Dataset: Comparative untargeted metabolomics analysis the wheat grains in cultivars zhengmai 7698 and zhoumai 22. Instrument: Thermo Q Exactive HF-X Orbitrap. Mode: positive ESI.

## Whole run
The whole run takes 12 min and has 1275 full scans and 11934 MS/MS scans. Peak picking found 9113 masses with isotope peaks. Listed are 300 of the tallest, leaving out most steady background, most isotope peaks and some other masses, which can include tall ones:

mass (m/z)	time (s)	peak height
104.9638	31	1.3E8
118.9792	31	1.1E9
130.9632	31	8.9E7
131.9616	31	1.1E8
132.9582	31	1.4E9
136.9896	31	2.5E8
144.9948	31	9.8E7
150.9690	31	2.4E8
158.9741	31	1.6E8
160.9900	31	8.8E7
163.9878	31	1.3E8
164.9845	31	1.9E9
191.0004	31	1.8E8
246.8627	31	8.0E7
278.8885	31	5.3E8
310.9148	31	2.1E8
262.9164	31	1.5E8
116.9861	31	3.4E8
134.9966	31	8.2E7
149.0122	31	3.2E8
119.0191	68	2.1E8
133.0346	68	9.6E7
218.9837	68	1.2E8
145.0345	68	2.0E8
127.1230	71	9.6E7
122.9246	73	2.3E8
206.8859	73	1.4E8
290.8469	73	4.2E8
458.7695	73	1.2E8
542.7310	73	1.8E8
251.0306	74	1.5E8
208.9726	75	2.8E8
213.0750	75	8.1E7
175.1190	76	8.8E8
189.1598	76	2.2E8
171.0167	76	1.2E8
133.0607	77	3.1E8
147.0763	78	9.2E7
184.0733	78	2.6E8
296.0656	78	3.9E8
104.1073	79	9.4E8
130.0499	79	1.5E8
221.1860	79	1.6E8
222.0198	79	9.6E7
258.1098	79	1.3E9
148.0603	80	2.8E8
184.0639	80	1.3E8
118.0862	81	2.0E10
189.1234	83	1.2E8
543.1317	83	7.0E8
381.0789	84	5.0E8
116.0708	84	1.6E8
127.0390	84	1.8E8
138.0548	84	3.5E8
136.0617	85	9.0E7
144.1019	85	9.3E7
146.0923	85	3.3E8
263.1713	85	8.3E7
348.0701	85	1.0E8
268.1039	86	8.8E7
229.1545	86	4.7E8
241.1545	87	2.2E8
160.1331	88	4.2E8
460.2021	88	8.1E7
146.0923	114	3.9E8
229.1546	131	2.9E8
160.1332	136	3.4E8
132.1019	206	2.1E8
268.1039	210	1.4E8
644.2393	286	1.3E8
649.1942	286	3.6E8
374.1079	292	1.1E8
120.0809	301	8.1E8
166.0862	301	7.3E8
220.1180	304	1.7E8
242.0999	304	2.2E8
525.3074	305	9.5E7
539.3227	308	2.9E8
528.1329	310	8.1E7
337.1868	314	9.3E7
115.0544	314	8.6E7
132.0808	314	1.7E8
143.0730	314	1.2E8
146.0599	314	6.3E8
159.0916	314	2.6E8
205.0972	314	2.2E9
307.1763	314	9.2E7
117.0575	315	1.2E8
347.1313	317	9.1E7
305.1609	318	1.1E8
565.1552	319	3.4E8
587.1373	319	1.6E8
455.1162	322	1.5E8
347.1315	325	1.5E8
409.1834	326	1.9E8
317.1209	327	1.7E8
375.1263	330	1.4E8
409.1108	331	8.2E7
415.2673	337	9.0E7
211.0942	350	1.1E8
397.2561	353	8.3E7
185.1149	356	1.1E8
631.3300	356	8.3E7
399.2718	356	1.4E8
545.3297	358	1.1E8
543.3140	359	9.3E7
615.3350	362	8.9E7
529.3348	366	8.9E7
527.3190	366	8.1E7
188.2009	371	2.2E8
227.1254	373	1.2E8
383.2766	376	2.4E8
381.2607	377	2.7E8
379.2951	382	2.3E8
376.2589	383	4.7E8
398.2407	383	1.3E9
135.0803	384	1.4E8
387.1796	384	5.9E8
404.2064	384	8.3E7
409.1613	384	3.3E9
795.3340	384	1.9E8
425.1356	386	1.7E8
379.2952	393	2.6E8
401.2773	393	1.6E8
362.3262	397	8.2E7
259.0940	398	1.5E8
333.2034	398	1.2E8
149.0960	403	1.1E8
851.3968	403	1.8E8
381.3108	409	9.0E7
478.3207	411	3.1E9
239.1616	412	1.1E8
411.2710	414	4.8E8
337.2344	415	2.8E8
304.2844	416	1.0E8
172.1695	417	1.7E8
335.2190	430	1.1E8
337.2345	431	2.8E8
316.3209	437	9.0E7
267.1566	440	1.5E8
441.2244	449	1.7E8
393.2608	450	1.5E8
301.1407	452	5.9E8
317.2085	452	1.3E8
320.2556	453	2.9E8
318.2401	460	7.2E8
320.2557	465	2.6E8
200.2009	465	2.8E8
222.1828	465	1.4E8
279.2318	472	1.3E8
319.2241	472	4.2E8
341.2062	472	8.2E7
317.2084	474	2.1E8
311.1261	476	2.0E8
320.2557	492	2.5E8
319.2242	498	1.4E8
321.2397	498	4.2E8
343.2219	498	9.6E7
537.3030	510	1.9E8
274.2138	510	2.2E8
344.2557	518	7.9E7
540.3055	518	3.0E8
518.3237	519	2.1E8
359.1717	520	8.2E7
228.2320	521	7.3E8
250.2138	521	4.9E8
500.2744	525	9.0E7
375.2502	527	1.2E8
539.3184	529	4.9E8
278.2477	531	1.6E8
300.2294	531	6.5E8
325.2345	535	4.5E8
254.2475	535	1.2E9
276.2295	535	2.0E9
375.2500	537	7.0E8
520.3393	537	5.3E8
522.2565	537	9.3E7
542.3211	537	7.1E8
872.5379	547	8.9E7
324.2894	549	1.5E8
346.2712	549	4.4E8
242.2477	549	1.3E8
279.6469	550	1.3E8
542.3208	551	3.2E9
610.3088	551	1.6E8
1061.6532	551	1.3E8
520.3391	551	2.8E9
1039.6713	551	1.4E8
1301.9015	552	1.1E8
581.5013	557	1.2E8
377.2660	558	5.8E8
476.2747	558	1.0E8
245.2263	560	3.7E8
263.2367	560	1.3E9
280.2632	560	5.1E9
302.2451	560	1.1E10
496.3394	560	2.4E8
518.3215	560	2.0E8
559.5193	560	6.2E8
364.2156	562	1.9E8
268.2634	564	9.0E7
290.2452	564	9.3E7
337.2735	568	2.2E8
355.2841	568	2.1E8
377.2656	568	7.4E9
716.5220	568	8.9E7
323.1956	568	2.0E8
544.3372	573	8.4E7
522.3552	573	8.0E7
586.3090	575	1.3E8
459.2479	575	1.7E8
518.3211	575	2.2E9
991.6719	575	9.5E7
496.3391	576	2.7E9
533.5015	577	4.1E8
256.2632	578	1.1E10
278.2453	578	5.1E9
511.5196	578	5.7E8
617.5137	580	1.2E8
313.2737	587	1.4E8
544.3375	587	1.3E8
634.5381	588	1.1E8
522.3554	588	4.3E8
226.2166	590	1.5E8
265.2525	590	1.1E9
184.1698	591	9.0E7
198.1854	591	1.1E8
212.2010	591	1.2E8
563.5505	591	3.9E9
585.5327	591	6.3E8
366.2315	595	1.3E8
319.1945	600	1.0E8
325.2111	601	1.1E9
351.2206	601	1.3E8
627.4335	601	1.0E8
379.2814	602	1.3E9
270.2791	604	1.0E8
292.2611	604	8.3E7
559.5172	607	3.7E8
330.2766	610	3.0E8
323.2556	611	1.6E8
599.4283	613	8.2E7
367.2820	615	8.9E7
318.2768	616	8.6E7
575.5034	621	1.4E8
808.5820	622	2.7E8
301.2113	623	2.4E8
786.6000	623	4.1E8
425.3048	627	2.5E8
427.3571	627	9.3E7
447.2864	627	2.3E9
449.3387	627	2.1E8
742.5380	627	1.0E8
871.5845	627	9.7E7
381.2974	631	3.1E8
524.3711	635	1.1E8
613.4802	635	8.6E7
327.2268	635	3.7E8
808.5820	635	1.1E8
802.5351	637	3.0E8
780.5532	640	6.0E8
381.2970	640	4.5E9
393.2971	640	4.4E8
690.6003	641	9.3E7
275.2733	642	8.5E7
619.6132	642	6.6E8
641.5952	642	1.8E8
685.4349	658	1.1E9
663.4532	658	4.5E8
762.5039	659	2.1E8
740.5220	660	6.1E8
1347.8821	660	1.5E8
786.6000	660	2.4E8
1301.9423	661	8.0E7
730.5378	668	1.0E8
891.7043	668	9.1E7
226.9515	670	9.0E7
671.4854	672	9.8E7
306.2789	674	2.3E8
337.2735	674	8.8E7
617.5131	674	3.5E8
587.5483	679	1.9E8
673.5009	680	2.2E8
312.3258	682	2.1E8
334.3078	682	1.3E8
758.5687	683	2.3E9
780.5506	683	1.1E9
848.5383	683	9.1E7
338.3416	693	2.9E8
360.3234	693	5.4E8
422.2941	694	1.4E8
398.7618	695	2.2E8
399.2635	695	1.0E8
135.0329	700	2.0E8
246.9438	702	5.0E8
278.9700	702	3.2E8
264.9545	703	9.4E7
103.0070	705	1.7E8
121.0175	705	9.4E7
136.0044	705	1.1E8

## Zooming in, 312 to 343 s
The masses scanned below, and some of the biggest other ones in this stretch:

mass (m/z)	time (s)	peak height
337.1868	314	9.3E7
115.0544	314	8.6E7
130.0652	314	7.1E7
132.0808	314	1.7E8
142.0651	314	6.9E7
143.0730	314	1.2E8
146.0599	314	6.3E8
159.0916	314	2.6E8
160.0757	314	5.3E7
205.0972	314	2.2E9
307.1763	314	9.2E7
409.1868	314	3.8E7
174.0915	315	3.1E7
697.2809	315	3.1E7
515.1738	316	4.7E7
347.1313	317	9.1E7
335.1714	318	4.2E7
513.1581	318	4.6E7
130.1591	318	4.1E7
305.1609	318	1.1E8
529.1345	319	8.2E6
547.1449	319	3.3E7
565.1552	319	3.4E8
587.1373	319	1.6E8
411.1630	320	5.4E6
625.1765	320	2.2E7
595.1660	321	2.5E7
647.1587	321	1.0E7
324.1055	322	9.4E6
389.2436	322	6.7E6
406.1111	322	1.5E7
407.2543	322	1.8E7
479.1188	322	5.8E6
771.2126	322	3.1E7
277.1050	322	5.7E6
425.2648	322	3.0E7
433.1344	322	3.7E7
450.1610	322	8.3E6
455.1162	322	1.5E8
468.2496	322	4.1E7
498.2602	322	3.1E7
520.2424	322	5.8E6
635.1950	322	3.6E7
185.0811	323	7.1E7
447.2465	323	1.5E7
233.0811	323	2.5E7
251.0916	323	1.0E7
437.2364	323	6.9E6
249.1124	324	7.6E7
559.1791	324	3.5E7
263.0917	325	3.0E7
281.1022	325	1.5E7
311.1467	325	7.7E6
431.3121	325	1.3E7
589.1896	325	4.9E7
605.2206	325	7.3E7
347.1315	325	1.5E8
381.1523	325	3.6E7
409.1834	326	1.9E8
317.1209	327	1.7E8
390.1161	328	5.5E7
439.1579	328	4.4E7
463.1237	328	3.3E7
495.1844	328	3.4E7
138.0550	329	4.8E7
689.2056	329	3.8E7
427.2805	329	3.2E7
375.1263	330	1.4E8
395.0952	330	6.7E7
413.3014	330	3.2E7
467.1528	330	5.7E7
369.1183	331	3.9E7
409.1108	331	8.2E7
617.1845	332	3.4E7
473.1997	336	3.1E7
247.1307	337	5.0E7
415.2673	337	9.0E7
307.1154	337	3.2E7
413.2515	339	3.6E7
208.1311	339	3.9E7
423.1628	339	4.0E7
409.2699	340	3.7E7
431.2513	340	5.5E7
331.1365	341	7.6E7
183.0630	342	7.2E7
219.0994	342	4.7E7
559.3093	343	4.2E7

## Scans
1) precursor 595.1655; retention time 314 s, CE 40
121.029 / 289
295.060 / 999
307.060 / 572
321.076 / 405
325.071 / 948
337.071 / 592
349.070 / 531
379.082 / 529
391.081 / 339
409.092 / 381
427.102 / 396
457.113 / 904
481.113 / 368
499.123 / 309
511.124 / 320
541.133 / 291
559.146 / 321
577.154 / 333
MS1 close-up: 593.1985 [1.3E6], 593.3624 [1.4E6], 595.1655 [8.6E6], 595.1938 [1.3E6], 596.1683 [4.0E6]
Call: C27H30O15, seen as [M+H]+. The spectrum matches Vicenin 2, c1cc(-c2cc(=O)c3c(O)c(C4OC(CO)C(O)C(O)C4O)c(O)c(C4OC(CO)C(O)C(O)C4O)c3o2)ccc1O (MSI level 2). Alternative with the same formula: 5,7-dihydroxy-3-(4-hydroxyphenyl)-6,8-bis[3,4,5-trihydroxy-6-(hydroxymethyl)oxan-2-yl]chromen-4-one (O=c1c(-c2ccc(O)cc2)coc2c(C3OC(CO)C(O)C(O)C3O)c(O)c(C3OC(CO)C(O)C(O)C3O)c(O)c12). Belongs to Phenylpropanoids and polyketides / Flavonoids.
Peaks: 121.029: C7H5O2+; 295.060: C17H11O5+; 307.060: C18H11O5+; 321.076: C19H13O5+; 325.071: C18H13O6+; 337.071: C19H13O6+; 427.102: C22H19O9+ loss of C5H12O6; 457.113: C23H21O10+ loss of C4H10O5; 481.113: C25H21O10+; 511.124: C26H23O11+; 559.146: C27H27O13+ loss of 2 H2O

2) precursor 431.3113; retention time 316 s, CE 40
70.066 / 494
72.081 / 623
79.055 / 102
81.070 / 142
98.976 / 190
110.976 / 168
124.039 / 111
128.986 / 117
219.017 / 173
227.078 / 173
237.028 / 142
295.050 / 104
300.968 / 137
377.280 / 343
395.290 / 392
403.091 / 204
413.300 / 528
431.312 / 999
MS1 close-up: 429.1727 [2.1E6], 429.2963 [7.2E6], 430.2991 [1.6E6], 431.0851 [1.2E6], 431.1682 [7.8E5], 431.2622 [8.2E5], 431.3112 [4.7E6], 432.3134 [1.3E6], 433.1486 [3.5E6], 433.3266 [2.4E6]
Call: Tentative composition C22H43N2O6+. This spectrum alone may not be enough to confirm it. Estimated probability 0.54.
Candidates for C22H42N2O6 [M+H]+, with the chance of each: N-3-hydroxy-13-methyl-hexadecanoyl glycyl-serine, CC(C)CCCCCCCCCCCC(O)CC(=O)NCC(=O)NC(CO)C(=O)O (0.15); none of these (0.85)
Peaks: 70.066: C4H8N+; 72.081: C4H10N+; 79.055: C6H7+; 81.070: C6H9+; 124.039: C6H6NO2+; 227.078: C10H13NO5+•; 377.280: C22H37N2O3+ loss of 3 H2O; 395.290: C22H39N2O4+ loss of 2 H2O; 431.312: C22H43N2O6+ precursor

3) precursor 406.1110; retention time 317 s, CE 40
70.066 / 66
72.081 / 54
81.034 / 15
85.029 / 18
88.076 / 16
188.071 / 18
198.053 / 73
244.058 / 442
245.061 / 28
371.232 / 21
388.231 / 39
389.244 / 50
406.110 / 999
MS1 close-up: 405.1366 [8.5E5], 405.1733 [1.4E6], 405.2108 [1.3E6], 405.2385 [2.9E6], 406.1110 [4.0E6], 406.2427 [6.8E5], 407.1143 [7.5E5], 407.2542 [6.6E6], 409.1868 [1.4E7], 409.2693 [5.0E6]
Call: Likely formula C17H21NO9 ([M+Na]+, ion C17H21NNaO9+). A better scan would help confirm this. Estimated probability 0.81.
Peaks: 70.066: C4H8N+; 72.081: C4H10N+; 85.029: C4H5O2+; 188.071: C11H10NO2+; 198.053: C10H9NNaO2+; 244.058: C11H11NNaO4+ loss of C6H10O5; 406.110: C17H21NNaO9+ precursor

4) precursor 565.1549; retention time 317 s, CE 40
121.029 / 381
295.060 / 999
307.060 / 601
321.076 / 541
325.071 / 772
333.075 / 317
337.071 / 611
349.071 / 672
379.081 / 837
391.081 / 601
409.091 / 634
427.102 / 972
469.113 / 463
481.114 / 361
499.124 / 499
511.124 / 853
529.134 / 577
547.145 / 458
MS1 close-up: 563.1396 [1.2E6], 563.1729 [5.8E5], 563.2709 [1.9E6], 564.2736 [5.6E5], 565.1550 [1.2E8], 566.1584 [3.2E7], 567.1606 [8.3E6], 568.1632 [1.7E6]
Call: Level 2: Isoschaftoside | C26H28O14 | [M+H]+ | O=c1cc(-c2ccc(O)cc2)oc2c(C3OC(CO)C(O)C(O)C3O)c(O)c(C3OCC(O)C(O)C3O)c(O)c12 Could also be Schaftoside (O=c1cc(-c2ccc(O)cc2)oc2c(C3OCC(O)C(O)C3O)c(O)c(C3OC(CO)C(O)C(O)C3O)c(O)c12).
Peaks: 121.029: C7H5O2+; 295.060: C17H11O5+; 307.060: C18H11O5+; 321.076: C19H13O5+; 325.071: C18H13O6+; 337.071: C19H13O6+; 427.102: C22H19O9+ loss of C4H10O5; 469.113: C24H21O10+; 481.114: C25H21O10+; 499.124: C25H23O11+; 511.124: C26H23O11+ loss of 3 H2O; 529.134: C26H25O12+ loss of 2 H2O; 547.145: C26H27O13+ loss of H2O

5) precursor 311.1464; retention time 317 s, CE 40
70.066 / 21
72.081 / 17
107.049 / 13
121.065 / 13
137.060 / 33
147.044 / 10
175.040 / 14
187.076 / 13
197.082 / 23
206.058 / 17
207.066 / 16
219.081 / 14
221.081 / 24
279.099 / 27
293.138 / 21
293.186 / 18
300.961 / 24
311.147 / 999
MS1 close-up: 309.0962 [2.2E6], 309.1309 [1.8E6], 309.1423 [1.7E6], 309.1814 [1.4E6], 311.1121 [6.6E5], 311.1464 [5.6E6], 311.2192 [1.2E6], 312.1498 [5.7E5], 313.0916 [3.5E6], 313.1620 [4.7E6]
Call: Tentative composition C12H19N6O4+. This spectrum alone may not be enough to confirm it. Estimated probability 0.74.
Peaks: 70.066: C4H8N+; 72.081: C4H10N+; 107.049: C7H7O+; 121.065: C8H9O+ loss of C4H10N6O3; 137.060: C8H9O2+ loss of C4H10N6O2; 311.147: C12H19N6O4+ precursor

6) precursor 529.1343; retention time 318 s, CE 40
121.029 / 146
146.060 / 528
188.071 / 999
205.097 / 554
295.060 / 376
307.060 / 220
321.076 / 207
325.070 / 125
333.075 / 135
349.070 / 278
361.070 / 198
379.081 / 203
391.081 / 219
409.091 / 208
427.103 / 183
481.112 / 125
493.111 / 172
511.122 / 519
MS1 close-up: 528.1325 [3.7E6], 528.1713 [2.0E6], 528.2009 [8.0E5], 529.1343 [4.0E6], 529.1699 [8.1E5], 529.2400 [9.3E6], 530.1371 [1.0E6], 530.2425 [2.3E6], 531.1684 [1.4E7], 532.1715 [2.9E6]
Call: Comes out with scan 4, and together they fit one molecule, C26H28O14, as [M+H]+ there and [M+H-2H2O]+ here. Without that clue: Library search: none. Formula: undetermined. The spectrum may be mixed.

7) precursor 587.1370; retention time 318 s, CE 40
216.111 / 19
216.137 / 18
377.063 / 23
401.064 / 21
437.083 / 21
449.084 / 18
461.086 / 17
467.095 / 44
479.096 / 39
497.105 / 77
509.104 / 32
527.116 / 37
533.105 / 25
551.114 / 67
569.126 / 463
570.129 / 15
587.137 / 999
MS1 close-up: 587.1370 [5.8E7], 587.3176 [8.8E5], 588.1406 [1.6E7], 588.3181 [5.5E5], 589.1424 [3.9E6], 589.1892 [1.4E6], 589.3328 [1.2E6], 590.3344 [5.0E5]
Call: Elutes with scan 4, and together they fit one molecule, C26H28O14, as [M+H]+ there and [M+Na]+ here. Without that clue: Tentatively Schaftoside, O=c1cc(-c2ccc(O)cc2)oc2c(C3OCC(O)C(O)C3O)c(O)c(C3OC(CO)C(O)C(O)C3O)c(O)c12 (C26H28O14, [M+Na]+). Estimated probability 0.61. Likely class: Flavonoids.
Candidates for C26H28O14 [M+Na]+, with the chance of each: Schaftoside, O=c1cc(-c2ccc(O)cc2)oc2c(C3OCC(O)C(O)C3O)c(O)c(C3OC(CO)C(O)C(O)C3O)c(O)c12 (0.61); Isoschaftoside, O=c1cc(-c2ccc(O)cc2)oc2c(C3OC(CO)C(O)C(O)C3O)c(O)c(C3OCC(O)C(O)C3O)c(O)c12 (0.11); COc1ccc(-c2cc(=O)c3c(O)c(C4OCC(O)C(O)C4O)c(O)c(C4OCC(O)C(O)C4O)c3o2)cc1O (0.03); none of these (0.25)
Peaks: 467.095: C22H20NaO10+ loss of C4H8O4; 479.096: C23H20NaO10+ loss of C3H8O4; 527.116: C24H24NaO12+ loss of C2H4O2; 569.126: C26H26NaO13+ loss of H2O; 587.137: C26H28NaO14+ precursor

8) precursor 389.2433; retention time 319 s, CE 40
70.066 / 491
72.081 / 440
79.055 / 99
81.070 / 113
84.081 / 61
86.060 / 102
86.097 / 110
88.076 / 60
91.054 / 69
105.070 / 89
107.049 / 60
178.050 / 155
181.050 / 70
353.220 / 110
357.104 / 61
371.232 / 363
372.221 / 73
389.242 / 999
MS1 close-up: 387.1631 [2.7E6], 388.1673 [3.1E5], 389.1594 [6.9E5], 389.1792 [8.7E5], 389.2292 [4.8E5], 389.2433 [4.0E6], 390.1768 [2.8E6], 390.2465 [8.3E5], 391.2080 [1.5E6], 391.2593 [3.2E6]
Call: Tentative composition C22H33N2O4+. Estimated probability 0.63.
Peaks: 70.066: C4H8N+; 72.081: C4H10N+; 79.055: C6H7+; 81.070: C6H9+; 84.081: C5H10N+; 86.060: C4H8NO+; 86.097: C5H12N+; 88.076: C4H10NO+; 91.054: C7H7+; 105.070: C8H9+; 107.049: C7H7O+; 178.050: C9H8NO3+; 181.050: C9H9O4+; 389.242: C22H33N2O4+ precursor

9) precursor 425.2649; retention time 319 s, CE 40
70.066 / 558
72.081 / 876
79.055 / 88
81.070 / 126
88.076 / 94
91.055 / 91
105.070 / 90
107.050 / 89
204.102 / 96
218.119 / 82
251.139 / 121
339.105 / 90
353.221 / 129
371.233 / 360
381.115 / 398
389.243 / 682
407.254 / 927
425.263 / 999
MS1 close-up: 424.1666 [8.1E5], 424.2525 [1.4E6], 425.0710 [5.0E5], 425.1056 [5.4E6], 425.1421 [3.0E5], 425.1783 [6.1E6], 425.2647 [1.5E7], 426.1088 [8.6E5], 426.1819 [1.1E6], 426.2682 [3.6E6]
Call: Likely formula C22H36N2O6 ([M+H]+, ion C22H37N2O6+). Estimated probability 0.91.
Peaks: 70.066: C4H8N+; 72.081: C4H10N+; 79.055: C6H7+; 81.070: C6H9+; 88.076: C4H10NO+; 91.055: C7H7+; 105.070: C8H9+; 107.050: C7H7O+; 204.102: C12H14NO2+; 218.119: C13H16NO2+; 353.221: C19H31NO5+•; 371.233: C22H31N2O3+ loss of 3 H2O; 389.243: C22H33N2O4+ loss of 2 H2O; 407.254: C22H35N2O5+ loss of H2O; 425.263: C22H37N2O6+ precursor

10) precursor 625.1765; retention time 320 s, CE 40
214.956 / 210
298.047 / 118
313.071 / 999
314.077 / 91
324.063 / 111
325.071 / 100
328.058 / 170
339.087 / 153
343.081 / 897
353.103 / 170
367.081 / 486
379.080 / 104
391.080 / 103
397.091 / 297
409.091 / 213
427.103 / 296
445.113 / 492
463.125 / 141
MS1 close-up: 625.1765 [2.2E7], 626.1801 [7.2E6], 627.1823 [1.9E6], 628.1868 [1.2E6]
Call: Composition C28H33O16+; not identified further. Estimated probability 1.00. Likely class: Flavonoids.
Peaks: 298.047: C16H10O6+•; 313.071: C17H13O6+; 324.063: C18H12O6+•; 325.071: C18H13O6+; 328.058: C17H12O7+•; 339.087: C19H15O6+; 343.081: C18H15O7+; 353.103: C20H17O6+; 367.081: C20H15O7+; 397.091: C21H17O8+; 427.103: C22H19O9+ loss of C6H14O7; 445.113: C22H21O10+ loss of C6H12O6; 463.125: C22H23O11+ loss of C6H10O5

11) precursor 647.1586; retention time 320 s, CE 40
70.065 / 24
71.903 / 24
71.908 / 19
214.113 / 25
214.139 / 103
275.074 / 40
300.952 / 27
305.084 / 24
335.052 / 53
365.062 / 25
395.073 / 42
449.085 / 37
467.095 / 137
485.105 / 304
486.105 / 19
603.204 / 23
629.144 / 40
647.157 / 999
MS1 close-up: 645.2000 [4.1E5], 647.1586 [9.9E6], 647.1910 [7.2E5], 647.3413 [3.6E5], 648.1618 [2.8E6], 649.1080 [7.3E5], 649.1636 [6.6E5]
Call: Tentatively COc1cc(-c2cc(=O)c3c(O)c(C4OC(CO)C(O)C(O)C4O)c(O)cc3o2)ccc1OC1OC(CO)C(O)C(O)C1O or a related isomer (C28H32O16, [M+Na]+). Estimated probability 0.52. Likely class: Flavonoids.
Peaks: 275.074: C9H16NaO8+; 305.084: C10H18NaO9+; 449.085: C22H18NaO9+ loss of C6H14O7; 467.095: C22H20NaO10+ loss of C6H12O6; 485.105: C22H22NaO11+ loss of C6H10O5; 647.157: C28H32NaO16+ precursor

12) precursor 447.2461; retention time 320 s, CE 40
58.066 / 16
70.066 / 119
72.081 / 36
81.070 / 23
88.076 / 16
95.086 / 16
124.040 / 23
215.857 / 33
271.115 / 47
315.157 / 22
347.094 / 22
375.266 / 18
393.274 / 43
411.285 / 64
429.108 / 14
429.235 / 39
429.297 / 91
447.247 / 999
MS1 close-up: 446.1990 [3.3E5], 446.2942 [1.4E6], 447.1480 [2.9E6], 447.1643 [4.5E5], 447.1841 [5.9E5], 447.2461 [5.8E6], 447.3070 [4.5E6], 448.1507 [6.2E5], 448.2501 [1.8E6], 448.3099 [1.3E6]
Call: Comes out with scan 9, and together they fit one molecule, C22H36N2O6, as [M+H]+ there and [M+Na]+ here. So this ion is probably C22H36N2NaO6+.
Peaks: 58.066: C3H8N+; 70.066: C4H8N+; 72.081: C4H10N+; 81.070: C6H9+; 88.076: C4H10NO+; 95.086: C7H11+; 124.040: C6H6NO2+; 271.115: C11H20NaO6+ loss of C11H16N2; 447.247: C22H36N2NaO6+ precursor

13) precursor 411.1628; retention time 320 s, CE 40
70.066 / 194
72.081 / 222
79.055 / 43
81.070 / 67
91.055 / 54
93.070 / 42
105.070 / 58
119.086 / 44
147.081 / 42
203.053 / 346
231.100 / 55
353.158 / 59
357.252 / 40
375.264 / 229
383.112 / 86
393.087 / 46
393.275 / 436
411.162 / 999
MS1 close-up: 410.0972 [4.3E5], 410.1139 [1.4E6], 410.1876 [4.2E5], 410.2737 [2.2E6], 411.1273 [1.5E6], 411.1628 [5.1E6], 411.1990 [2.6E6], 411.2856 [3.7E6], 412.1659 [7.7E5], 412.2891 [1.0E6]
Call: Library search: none. Formula: undetermined. Fragments with one fitting formula: 119.086 C9H11+, 105.070 C8H9+, 93.070 C7H9+, 91.055 C7H7+, 81.070 C6H9+, 79.055 C6H7+, 72.081 C4H10N+, 70.066 C4H8N+. Often a marker: 70.066 (proline immonium); isomers are possible. The spectrum may be mixed.

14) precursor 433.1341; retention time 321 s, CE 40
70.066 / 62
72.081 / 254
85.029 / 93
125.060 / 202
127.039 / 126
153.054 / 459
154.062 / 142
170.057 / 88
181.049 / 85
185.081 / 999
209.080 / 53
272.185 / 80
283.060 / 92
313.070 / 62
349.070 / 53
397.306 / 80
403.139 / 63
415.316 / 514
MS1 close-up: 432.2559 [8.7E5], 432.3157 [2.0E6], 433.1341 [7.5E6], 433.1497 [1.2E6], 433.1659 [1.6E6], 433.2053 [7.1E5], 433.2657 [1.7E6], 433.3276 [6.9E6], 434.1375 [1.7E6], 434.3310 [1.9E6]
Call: Likely formula C18H24O12 ([M+H]+, ion C18H25O12+). Estimated probability 0.94.
Peaks: 85.029: C4H5O2+; 125.060: C7H9O2+; 127.039: C6H7O3+; 153.054: C8H9O3+; 154.062: C8H10O3+•; 181.049: C9H9O4+; 185.081: C9H13O4+; 283.060: C16H11O5+; 313.070: C17H13O6+

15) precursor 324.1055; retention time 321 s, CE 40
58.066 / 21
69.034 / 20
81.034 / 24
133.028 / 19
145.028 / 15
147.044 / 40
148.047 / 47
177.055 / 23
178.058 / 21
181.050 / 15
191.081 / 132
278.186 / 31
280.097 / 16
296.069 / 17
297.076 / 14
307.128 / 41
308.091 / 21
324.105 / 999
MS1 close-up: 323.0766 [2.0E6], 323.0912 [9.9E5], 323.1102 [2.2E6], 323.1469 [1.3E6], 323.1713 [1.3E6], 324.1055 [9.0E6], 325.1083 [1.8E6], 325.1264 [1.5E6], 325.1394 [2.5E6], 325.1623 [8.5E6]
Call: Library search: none. Formula: undetermined. Fragments with one fitting formula: 81.034 C5H5O+, 69.034 C4H5O+, 58.066 C3H8N+.

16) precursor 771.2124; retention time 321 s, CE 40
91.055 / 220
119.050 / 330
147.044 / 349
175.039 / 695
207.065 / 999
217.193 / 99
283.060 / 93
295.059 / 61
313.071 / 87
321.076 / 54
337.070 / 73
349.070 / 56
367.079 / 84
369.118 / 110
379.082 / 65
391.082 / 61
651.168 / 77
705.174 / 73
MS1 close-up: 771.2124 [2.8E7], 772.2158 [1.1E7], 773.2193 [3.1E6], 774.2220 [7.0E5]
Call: Composition C37H39O18+; not identified further. Estimated probability 0.99.
Peaks: 91.055: C7H7+; 119.050: C8H7O+; 147.044: C9H7O2+; 175.039: C10H7O3+; 207.065: C11H11O4+; 283.060: C16H11O5+; 313.071: C17H13O6+; 321.076: C19H13O5+; 369.118: C17H21O9+; 379.082: C21H15O7+; 391.082: C22H15O7+

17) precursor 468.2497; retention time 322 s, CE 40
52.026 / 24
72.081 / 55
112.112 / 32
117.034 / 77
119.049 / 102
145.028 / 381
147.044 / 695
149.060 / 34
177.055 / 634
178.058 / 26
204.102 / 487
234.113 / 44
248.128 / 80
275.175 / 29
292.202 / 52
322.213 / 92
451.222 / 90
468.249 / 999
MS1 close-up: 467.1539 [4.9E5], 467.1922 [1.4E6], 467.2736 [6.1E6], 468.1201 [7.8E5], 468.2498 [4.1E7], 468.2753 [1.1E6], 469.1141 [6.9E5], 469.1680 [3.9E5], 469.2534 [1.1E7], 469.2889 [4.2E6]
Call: Composition C26H34N3O5+; not identified further. Estimated probability 1.00.
Peaks: 72.081: C4H10N+; 112.112: C7H14N+; 117.034: C8H5O+; 119.049: C8H7O+; 145.028: C9H5O2+; 147.044: C9H7O2+; 149.060: C9H9O2+; 177.055: C10H9O3+; 204.102: C12H14NO2+; 234.113: C13H16NO3+; 248.128: C14H18NO3+; 275.175: C16H23N2O2+ loss of C10H11NO3; 292.202: C16H26N3O2+ loss of C10H8O3; 322.213: C17H28N3O3+ loss of C9H6O2; 451.222: C26H31N2O5+ loss of NH3; 468.249: C26H34N3O5+ precursor

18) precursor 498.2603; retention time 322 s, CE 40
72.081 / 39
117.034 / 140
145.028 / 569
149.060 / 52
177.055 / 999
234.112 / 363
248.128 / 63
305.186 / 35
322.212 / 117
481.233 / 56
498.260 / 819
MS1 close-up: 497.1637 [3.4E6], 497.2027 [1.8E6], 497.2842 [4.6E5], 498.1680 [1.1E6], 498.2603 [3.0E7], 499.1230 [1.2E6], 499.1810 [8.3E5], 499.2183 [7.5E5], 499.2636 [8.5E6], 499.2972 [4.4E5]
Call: [M+H]+ of C27H35N3O6. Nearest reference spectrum Di-feruloyl-spermidine, COc1cc(C=CC(=O)NCCCCNCCCNC(=O)C=Cc2ccc(O)c(OC)c2)ccc1O; the fit is partial, so an isomer is as likely. Belongs to Benzenoids > Phenols.
Peaks: 145.028: C9H5O2+; 177.055: C10H9O3+; 234.112: C13H16NO3+; 305.186: C17H25N2O3+ loss of C10H11NO3; 322.212: C17H28N3O3+ loss of C10H8O3; 498.260: C27H36N3O6+ precursor

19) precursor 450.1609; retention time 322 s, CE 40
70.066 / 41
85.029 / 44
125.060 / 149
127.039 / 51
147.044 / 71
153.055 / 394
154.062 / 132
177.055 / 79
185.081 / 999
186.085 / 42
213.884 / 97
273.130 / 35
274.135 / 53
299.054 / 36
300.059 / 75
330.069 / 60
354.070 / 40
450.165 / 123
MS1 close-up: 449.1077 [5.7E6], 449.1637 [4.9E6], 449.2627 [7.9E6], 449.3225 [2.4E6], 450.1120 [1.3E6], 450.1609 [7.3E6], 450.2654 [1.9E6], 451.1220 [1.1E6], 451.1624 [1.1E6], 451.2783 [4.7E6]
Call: Comes out with scan 14, and the two masses fit one molecule, C18H24O12, as [M+H]+ there and [M+NH4]+ here. The ion is then C18H28NO12+.
Peaks: 85.029: C4H5O2+; 125.060: C7H9O2+; 127.039: C6H7O3+; 147.044: C9H7O2+; 153.055: C8H9O3+; 154.062: C8H10O3+•; 177.055: C10H9O3+; 185.081: C9H13O4+; 330.069: C9H16NO12+ loss of C9H12; 450.165: C18H28NO12+ precursor

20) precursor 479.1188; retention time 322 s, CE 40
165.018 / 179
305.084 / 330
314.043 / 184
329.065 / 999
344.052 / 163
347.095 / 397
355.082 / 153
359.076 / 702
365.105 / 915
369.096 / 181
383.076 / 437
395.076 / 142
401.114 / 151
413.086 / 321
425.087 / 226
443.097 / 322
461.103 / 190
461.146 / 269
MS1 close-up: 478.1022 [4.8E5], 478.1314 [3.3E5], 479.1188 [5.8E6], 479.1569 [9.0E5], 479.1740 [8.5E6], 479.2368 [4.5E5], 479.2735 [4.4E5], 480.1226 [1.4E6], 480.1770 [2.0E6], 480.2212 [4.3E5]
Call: Composition C22H23O12+; not identified further. Estimated probability 1.00. Likely class: Flavonoids.
Peaks: 165.018: C8H5O4+; 314.043: C16H10O7+•; 329.065: C17H13O7+ loss of C5H10O5; 355.082: C19H15O7+ loss of C3H8O5; 359.076: C18H15O8+ loss of C4H8O4; 383.076: C20H15O8+; 413.086: C21H17O9+; 425.087: C22H17O9+ loss of 3 H2O; 443.097: C22H19O10+ loss of 2 H2O

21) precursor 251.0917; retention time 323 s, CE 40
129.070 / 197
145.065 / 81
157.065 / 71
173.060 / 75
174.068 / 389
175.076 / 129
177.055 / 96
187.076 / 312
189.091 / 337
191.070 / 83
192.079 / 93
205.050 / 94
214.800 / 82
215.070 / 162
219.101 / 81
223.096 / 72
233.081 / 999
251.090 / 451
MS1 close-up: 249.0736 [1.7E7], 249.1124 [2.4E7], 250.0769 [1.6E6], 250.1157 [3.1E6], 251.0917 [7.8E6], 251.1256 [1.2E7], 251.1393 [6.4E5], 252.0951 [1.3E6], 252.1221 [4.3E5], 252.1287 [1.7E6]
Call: Likely formula C13H14O5 ([M+H]+, ion C13H15O5+). Estimated probability 0.93.
Candidates for C13H14O5 [M+H]+, with the chance of each: Citrinin, CC1=C2C(=COC(C)C2C)C(=O)C(C(=O)O)=C1O (0.06); Clearanol H, C=C1OC(=O)c2c(O)cc(OC)c(CO)c2C1C (0.04); none of these (0.90)
Peaks: 129.070: C10H9+ loss of C3H6O5; 145.065: C10H9O+ loss of C3H6O4; 157.065: C11H9O+ loss of C2H6O4; 173.060: C11H9O2+ loss of C2H6O3; 174.068: C11H10O2+•; 175.076: C11H11O2+ loss of C2H4O3; 177.055: C10H9O3+ loss of C3H6O2; 187.076: C12H11O2+ loss of CH2O2 + H2O; 189.091: C12H13O2+ loss of CH2O3; 191.070: C11H11O3+ loss of C2H4O2; 205.050: C11H9O4+ loss of C2H6O; 215.070: C13H11O3+ loss of 2 H2O; 223.096: C12H15O4+ loss of CO; 233.081: C13H13O4+ loss of H2O; 251.090: C13H15O5+ precursor

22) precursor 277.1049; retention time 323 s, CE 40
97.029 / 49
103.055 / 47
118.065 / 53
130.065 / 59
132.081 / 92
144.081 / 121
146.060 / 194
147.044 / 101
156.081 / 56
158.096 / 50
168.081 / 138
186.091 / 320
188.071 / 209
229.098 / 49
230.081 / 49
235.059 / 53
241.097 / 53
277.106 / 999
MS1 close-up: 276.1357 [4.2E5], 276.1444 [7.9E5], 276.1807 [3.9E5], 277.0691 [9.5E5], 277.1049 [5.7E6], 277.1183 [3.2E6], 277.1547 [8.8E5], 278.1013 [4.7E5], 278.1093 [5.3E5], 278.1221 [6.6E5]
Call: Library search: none. Formula: undetermined. Fragments with one fitting formula: 156.081 C11H10N+, 144.081 C10H10N+, 132.081 C9H10N+, 130.065 C9H8N+, 118.065 C8H8N+, 103.055 C8H7+, 97.029 C5H5O2+. Often a marker: 130.065 (indole methylene); isomers are possible. The spectrum may be mixed.

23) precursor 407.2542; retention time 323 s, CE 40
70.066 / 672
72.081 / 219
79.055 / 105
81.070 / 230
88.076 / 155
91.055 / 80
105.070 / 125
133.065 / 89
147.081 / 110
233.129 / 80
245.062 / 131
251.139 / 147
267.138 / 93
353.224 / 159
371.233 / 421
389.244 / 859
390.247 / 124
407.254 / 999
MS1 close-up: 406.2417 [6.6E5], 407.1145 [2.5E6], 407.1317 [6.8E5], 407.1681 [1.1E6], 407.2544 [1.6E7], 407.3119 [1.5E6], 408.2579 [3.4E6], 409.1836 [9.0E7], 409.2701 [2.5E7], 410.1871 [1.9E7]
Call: Comes out with scan 9, and the two masses fit one molecule, C22H36N2O6, as [M+H]+ there and [M+H-H2O]+ here. So this ion is probably C22H35N2O5+.
Peaks: 70.066: C4H8N+; 72.081: C4H10N+; 79.055: C6H7+; 81.070: C6H9+; 88.076: C4H10NO+; 91.055: C7H7+; 105.070: C8H9+; 133.065: C9H9O+; 147.081: C10H11O+; 233.129: C13H17N2O2+ loss of C9H18O3; 251.139: C13H19N2O3+ loss of C9H16O2; 353.224: C22H29N2O2+ loss of 3 H2O; 371.233: C22H31N2O3+ loss of 2 H2O; 389.244: C22H33N2O4+ loss of H2O; 407.254: C22H35N2O5+ precursor

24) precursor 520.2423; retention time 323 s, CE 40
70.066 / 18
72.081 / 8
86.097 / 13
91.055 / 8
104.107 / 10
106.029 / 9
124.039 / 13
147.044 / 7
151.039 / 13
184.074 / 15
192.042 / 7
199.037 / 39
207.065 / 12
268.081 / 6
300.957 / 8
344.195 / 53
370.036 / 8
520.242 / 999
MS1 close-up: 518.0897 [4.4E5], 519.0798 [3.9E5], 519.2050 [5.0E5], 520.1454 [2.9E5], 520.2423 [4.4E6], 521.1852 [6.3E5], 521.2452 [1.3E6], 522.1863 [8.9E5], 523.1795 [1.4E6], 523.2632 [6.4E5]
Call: Appears at about the same time as scan 18, and the two masses fit one molecule, C27H35N3O6, as [M+H]+ there and [M+Na]+ here. [M+Na]+ of C27H35N3O6: Di-feruloyl-spermidine, COc1cc(C=CC(=O)NCCCCNCCCNC(=O)C=Cc2ccc(O)c(OC)c2)ccc1O, or an isomer much like it. This ion alone may not settle the call. Estimated probability 0.91.
Peaks: 70.066: C4H8N+; 72.081: C4H10N+; 86.097: C5H12N+; 91.055: C7H7+; 104.107: C5H14NO+; 106.029: C6H4NO+; 124.039: C6H6NO2+; 147.044: C9H7O2+; 151.039: C8H7O3+; 199.037: C10H8NaO3+; 207.065: C11H11O4+; 268.081: C12H14NO6+; 344.195: C17H27N3NaO3+ loss of C10H8O3; 520.242: C27H35N3NaO6+ precursor

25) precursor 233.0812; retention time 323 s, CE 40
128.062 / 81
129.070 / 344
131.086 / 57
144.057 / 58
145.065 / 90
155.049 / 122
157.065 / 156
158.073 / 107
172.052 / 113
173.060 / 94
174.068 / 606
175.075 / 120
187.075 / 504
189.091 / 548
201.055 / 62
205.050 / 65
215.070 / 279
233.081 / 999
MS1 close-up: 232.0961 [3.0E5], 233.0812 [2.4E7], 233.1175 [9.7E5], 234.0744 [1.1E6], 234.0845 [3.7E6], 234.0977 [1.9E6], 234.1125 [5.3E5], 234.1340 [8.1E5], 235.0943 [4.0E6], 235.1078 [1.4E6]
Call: Appears at about the same time as scan 21, and together they fit one molecule, C13H14O5, as [M+H]+ there and [M+H-H2O]+ here. So this ion is probably C13H13O4+.
Peaks: 128.062: C10H8+•; 129.070: C10H9+ loss of C3H4O4; 131.086: C10H11+ loss of C3H2O4; 145.065: C10H9O+ loss of C3H4O3; 155.049: C11H7O+ loss of C2H6O3; 157.065: C11H9O+ loss of C2H4O3; 158.073: C11H10O+•; 172.052: C11H8O2+•; 173.060: C11H9O2+ loss of C2H4O2; 174.068: C11H10O2+•; 175.075: C11H11O2+ loss of C2H2O2; 187.075: C12H11O2+ loss of CH2O2; 189.091: C12H13O2+ loss of CO2; 201.055: C12H9O3+ loss of CH4O; 205.050: C11H9O4+ loss of C2H4; 215.070: C13H11O3+ loss of H2O; 233.081: C13H13O4+ precursor

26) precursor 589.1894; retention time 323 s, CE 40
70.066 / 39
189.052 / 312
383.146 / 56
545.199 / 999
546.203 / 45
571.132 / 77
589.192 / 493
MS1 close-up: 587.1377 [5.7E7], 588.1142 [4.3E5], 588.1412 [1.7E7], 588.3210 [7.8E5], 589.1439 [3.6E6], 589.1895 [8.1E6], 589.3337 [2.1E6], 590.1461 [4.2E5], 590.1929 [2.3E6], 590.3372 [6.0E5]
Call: Likely formula C27H34O13 ([M+Na]+, ion C27H34NaO13+). Estimated probability 0.93.
Peaks: 189.052: C9H10NaO3+; 545.199: C26H34NaO11+ loss of CO2; 589.192: C27H34NaO13+ precursor

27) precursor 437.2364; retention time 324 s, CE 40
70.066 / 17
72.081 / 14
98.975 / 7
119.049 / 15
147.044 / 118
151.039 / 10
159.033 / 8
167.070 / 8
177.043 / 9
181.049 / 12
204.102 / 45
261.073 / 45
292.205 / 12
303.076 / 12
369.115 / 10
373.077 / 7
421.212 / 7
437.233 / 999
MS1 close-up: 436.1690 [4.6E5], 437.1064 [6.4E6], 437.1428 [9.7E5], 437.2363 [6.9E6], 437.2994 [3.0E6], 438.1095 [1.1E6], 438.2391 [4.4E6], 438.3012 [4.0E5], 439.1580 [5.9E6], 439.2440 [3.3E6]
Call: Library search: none. Formula: undetermined. Fragments with one fitting formula: 72.081 C4H10N+, 70.066 C4H8N+. The spectrum may be mixed.

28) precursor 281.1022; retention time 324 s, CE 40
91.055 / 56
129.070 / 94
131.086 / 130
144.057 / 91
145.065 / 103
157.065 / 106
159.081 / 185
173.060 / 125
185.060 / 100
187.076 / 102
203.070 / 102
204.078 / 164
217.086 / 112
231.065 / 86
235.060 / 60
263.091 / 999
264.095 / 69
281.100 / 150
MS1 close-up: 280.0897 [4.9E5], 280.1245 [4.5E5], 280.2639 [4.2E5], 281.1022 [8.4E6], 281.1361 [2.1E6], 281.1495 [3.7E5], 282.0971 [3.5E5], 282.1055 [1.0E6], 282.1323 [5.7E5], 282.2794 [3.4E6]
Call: Likely formula C14H16O6 ([M+H]+, ion C14H17O6+). Estimated probability 0.96.
Peaks: 91.055: C7H7+ loss of C7H10O6; 129.070: C10H9+ loss of C4H8O6; 131.086: C10H11+ loss of C4H6O6; 145.065: C10H9O+ loss of C4H8O5; 157.065: C11H9O+ loss of C3H8O5; 159.081: C11H11O+ loss of C3H6O5; 173.060: C11H9O2+ loss of C3H8O4; 185.060: C12H9O2+; 187.076: C12H11O2+ loss of C2H6O4; 203.070: C12H11O3+ loss of C2H6O3; 204.078: C12H12O3+•; 217.086: C13H13O3+ loss of CH2O2 + H2O; 231.065: C13H11O4+; 235.060: C12H11O5+ loss of C2H6O; 263.091: C14H15O5+ loss of H2O; 281.100: C14H17O6+ precursor

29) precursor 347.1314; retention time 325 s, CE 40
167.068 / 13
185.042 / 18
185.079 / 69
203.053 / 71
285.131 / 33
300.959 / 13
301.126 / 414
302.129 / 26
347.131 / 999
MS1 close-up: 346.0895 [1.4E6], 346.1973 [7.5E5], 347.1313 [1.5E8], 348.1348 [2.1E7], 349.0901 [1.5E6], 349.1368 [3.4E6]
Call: Likely formula C13H24O9 ([M+Na]+, ion C13H24NaO9+). Estimated probability 0.99.
Candidates for C13H24O9 [M+Na]+, with the chance of each: O=C(O)C(O)CCCCCOC1OC(CO)C(O)C(O)C1O (in silico) (0.11); none of these (0.89)
Peaks: 185.042: C6H10NaO5+ loss of C7H14O4; 185.079: C7H14NaO4+ loss of C6H10O5; 203.053: C6H12NaO6+ loss of C7H12O3; 285.131: C12H22NaO6+ loss of CH2O3; 301.126: C12H22NaO7+ loss of CH2O2; 347.131: C13H24NaO9+ precursor

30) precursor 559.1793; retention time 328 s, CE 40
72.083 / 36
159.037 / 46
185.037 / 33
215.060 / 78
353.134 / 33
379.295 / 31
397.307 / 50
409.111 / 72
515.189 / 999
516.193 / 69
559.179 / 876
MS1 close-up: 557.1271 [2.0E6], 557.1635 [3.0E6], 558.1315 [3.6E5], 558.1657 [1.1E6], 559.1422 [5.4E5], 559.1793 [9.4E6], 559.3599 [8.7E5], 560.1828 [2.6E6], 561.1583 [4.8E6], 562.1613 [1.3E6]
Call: Tentative composition C26H32NaO12+. Estimated probability 0.51.
Peaks: 409.111: C17H22NaO10+ loss of C9H10O2; 515.189: C25H32NaO10+ loss of CO2; 559.179: C26H32NaO12+ precursor

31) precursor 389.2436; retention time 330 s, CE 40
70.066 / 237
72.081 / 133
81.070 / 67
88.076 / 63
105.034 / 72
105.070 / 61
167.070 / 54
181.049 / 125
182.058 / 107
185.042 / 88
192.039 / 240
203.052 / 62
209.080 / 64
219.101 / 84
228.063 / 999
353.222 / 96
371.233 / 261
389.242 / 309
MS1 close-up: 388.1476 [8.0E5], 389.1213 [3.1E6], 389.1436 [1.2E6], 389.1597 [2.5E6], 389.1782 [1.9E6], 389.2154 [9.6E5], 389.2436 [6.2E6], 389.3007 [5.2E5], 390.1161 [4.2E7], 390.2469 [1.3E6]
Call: Elutes with scan 9, and together they fit one molecule, C22H36N2O6, as [M+H]+ there and [M+H-2H2O]+ here. That would make the ion C22H33N2O4+.

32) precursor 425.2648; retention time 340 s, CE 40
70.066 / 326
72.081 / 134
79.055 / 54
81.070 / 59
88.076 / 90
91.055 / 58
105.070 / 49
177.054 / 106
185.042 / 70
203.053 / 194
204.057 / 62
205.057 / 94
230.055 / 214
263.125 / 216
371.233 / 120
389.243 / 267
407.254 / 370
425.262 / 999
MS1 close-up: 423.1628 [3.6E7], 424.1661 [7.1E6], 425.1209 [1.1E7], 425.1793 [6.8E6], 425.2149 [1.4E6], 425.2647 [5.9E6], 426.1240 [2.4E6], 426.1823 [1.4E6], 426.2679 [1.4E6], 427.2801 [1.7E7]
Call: Likely formula C22H36N2O6 ([M+H]+, ion C22H37N2O6+). Estimated probability 0.77. The spectrum may be mixed.
Peaks: 70.066: C4H8N+; 72.081: C4H10N+; 79.055: C6H7+; 81.070: C6H9+; 88.076: C4H10NO+; 91.055: C7H7+; 105.070: C8H9+; 177.054: C10H9O3+; 263.125: C10H19N2O6+ loss of C12H18; 371.233: C22H31N2O3+ loss of 3 H2O; 389.243: C22H33N2O4+ loss of 2 H2O; 407.254: C22H35N2O5+ loss of H2O; 425.262: C22H37N2O6+ precursor

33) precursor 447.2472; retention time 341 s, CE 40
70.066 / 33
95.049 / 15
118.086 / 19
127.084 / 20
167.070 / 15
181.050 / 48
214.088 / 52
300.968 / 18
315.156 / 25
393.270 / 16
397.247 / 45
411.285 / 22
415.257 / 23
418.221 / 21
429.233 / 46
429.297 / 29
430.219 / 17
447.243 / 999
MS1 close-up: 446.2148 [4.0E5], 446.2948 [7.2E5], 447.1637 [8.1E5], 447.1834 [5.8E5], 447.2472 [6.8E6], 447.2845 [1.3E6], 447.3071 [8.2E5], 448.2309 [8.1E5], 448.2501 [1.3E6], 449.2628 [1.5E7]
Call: This mass peaks at the same time as that of scan 9, and together they fit one molecule, C22H36N2O6, as [M+H]+ there and [M+Na]+ here. Without that clue: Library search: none. Formula: undetermined. Fragments with one fitting formula: 118.086 C5H12NO2+, 95.049 C6H7O+, 70.066 C4H8N+. Often a marker: 70.066 (proline immonium); isomers are possible.

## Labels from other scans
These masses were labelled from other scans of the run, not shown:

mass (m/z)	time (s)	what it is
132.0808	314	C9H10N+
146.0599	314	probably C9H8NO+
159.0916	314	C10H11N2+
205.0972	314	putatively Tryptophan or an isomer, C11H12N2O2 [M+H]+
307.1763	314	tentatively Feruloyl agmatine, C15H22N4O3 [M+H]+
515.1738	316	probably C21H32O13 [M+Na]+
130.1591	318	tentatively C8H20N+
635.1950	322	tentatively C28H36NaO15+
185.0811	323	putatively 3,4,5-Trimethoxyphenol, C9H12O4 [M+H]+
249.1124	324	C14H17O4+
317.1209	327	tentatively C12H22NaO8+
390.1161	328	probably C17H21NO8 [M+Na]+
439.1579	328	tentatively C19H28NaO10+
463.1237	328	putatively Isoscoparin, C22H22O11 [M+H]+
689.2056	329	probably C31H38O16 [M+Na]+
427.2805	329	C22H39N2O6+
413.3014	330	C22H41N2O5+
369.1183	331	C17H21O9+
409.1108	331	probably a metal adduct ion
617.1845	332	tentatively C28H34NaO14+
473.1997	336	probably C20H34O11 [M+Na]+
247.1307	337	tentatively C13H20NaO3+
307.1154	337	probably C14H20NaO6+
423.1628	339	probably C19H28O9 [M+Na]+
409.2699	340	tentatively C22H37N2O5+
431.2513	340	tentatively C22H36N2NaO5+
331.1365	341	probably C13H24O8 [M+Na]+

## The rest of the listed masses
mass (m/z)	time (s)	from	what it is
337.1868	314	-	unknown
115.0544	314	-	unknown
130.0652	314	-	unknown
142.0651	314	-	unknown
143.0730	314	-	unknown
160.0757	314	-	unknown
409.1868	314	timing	probably [2M+H]+ of the molecule that gives 205.0972 (putatively Tryptophan or an isomer)
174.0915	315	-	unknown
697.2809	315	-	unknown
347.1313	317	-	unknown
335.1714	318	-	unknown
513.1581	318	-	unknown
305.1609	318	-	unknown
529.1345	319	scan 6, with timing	probably [M+H-2H2O]+ of the molecule that gives 565.1552 (putatively Isoschaftoside or an isomer)
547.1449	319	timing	probably [M+H-H2O]+ of the molecule that gives 565.1552 (putatively Isoschaftoside or an isomer)
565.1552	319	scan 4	putatively Isoschaftoside or an isomer, C26H28O14 [M+H]+
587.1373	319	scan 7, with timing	tentatively Schaftoside, C26H28O14 [M+Na]+, though it may just be [M+Na]+ of the molecule that gives 565.1552 (putatively Isoschaftoside or an isomer)
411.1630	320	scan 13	unknown
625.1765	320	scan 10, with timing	probably [M+H]+ of the molecule that gives 647.1587 (C28H32O16)
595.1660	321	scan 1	putatively Vicenin 2 or an isomer, C27H30O15 [M+H]+
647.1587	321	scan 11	tentatively COc1cc(-c2cc(=O)c3c(O)c(C4OC(CO)C(O)C(O)C4O)c(O)cc3o2)ccc1OC1OC(CO)C(O)C(O)C1O or an isomer, C28H32O16 [M+Na]+
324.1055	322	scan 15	unknown
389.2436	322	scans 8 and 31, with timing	probably [M+H-2H2O]+ of the molecule that gives 425.2648 (C22H36N2O6)
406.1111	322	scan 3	probably C17H21NO9 [M+Na]+
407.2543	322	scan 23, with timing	probably [M+H-H2O]+ of the molecule that gives 425.2648 (C22H36N2O6)
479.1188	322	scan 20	C22H23O12+
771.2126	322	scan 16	C37H39O18+
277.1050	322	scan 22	unknown
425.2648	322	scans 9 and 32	probably C22H36N2O6 [M+H]+
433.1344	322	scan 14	probably C18H24O12 [M+H]+
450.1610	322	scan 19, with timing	probably [M+NH4]+ of the molecule that gives 433.1344 (C18H24O12)
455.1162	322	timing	probably [M+Na]+ of the molecule that gives 433.1344 (C18H24O12)
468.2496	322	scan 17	C26H34N3O5+
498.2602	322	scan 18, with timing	probably [M+H]+ of the molecule that gives 520.2424 (likely Di-feruloyl-spermidine or an isomer)
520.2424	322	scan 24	likely Di-feruloyl-spermidine or an isomer, C27H35N3O6 [M+Na]+
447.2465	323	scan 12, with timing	probably [M+Na]+ of the molecule that gives 425.2648 (C22H36N2O6)
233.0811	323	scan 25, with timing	probably [M+H-H2O]+ of the molecule that gives 251.0916 (C13H14O5)
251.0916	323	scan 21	probably C13H14O5 [M+H]+
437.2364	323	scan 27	unknown
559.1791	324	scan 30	tentatively C26H32NaO12+
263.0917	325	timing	probably [M+H-H2O]+ of the molecule that gives 281.1022 (C14H16O6)
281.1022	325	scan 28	probably C14H16O6 [M+H]+
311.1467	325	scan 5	tentatively C12H19N6O4+
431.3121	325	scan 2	tentatively C22H43N2O6+
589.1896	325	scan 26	probably C27H34O13 [M+Na]+
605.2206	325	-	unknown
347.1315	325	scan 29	probably C13H24O9 [M+Na]+
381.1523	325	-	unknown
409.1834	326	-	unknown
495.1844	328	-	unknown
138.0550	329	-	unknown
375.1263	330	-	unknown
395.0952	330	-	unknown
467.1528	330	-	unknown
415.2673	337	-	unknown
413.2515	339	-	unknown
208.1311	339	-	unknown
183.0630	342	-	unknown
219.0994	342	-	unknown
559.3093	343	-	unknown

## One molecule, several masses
- At 314 s, 2 masses probably come from one molecule, putatively Tryptophan or an isomer (C11H12N2O2): 205.0972 [M+H]+ and 409.1868 [2M+H]+.
- At 319 s, 3 masses probably come from one molecule, putatively Isoschaftoside or an isomer (C26H28O14): 565.1552 [M+H]+, 547.1449 [M+H-H2O]+ and 529.1345 [M+H-2H2O]+.
- At 321 s, 2 masses probably come from one molecule, tentatively COc1cc(-c2cc(=O)c3c(O)c(C4OC(CO)C(O)C(O)C4O)c(O)cc3o2)ccc1OC1OC(CO)C(O)C(O)C1O or an isomer (C28H32O16): 647.1587 [M+Na]+ and 625.1765 [M+H]+.
- At 322 s, 2 masses probably come from one molecule, likely Di-feruloyl-spermidine or an isomer (C27H35N3O6): 520.2424 [M+Na]+ and 498.2602 [M+H]+.
- At 322 s, 3 masses probably come from one molecule, C18H24O12: 433.1344 [M+H]+, 455.1162 [M+Na]+ and 450.1610 [M+NH4]+.
- At 322 s, 4 masses probably come from one molecule, C22H36N2O6: 425.2648 [M+H]+, 447.2465 [M+Na]+, 407.2543 [M+H-H2O]+ and 389.2436 [M+H-2H2O]+.
- At 323 s, 2 masses probably come from one molecule, C13H14O5: 251.0916 [M+H]+ and 233.0811 [M+H-H2O]+.
- At 325 s, 2 masses probably come from one molecule, C14H16O6: 281.1022 [M+H]+ and 263.0917 [M+H-H2O]+.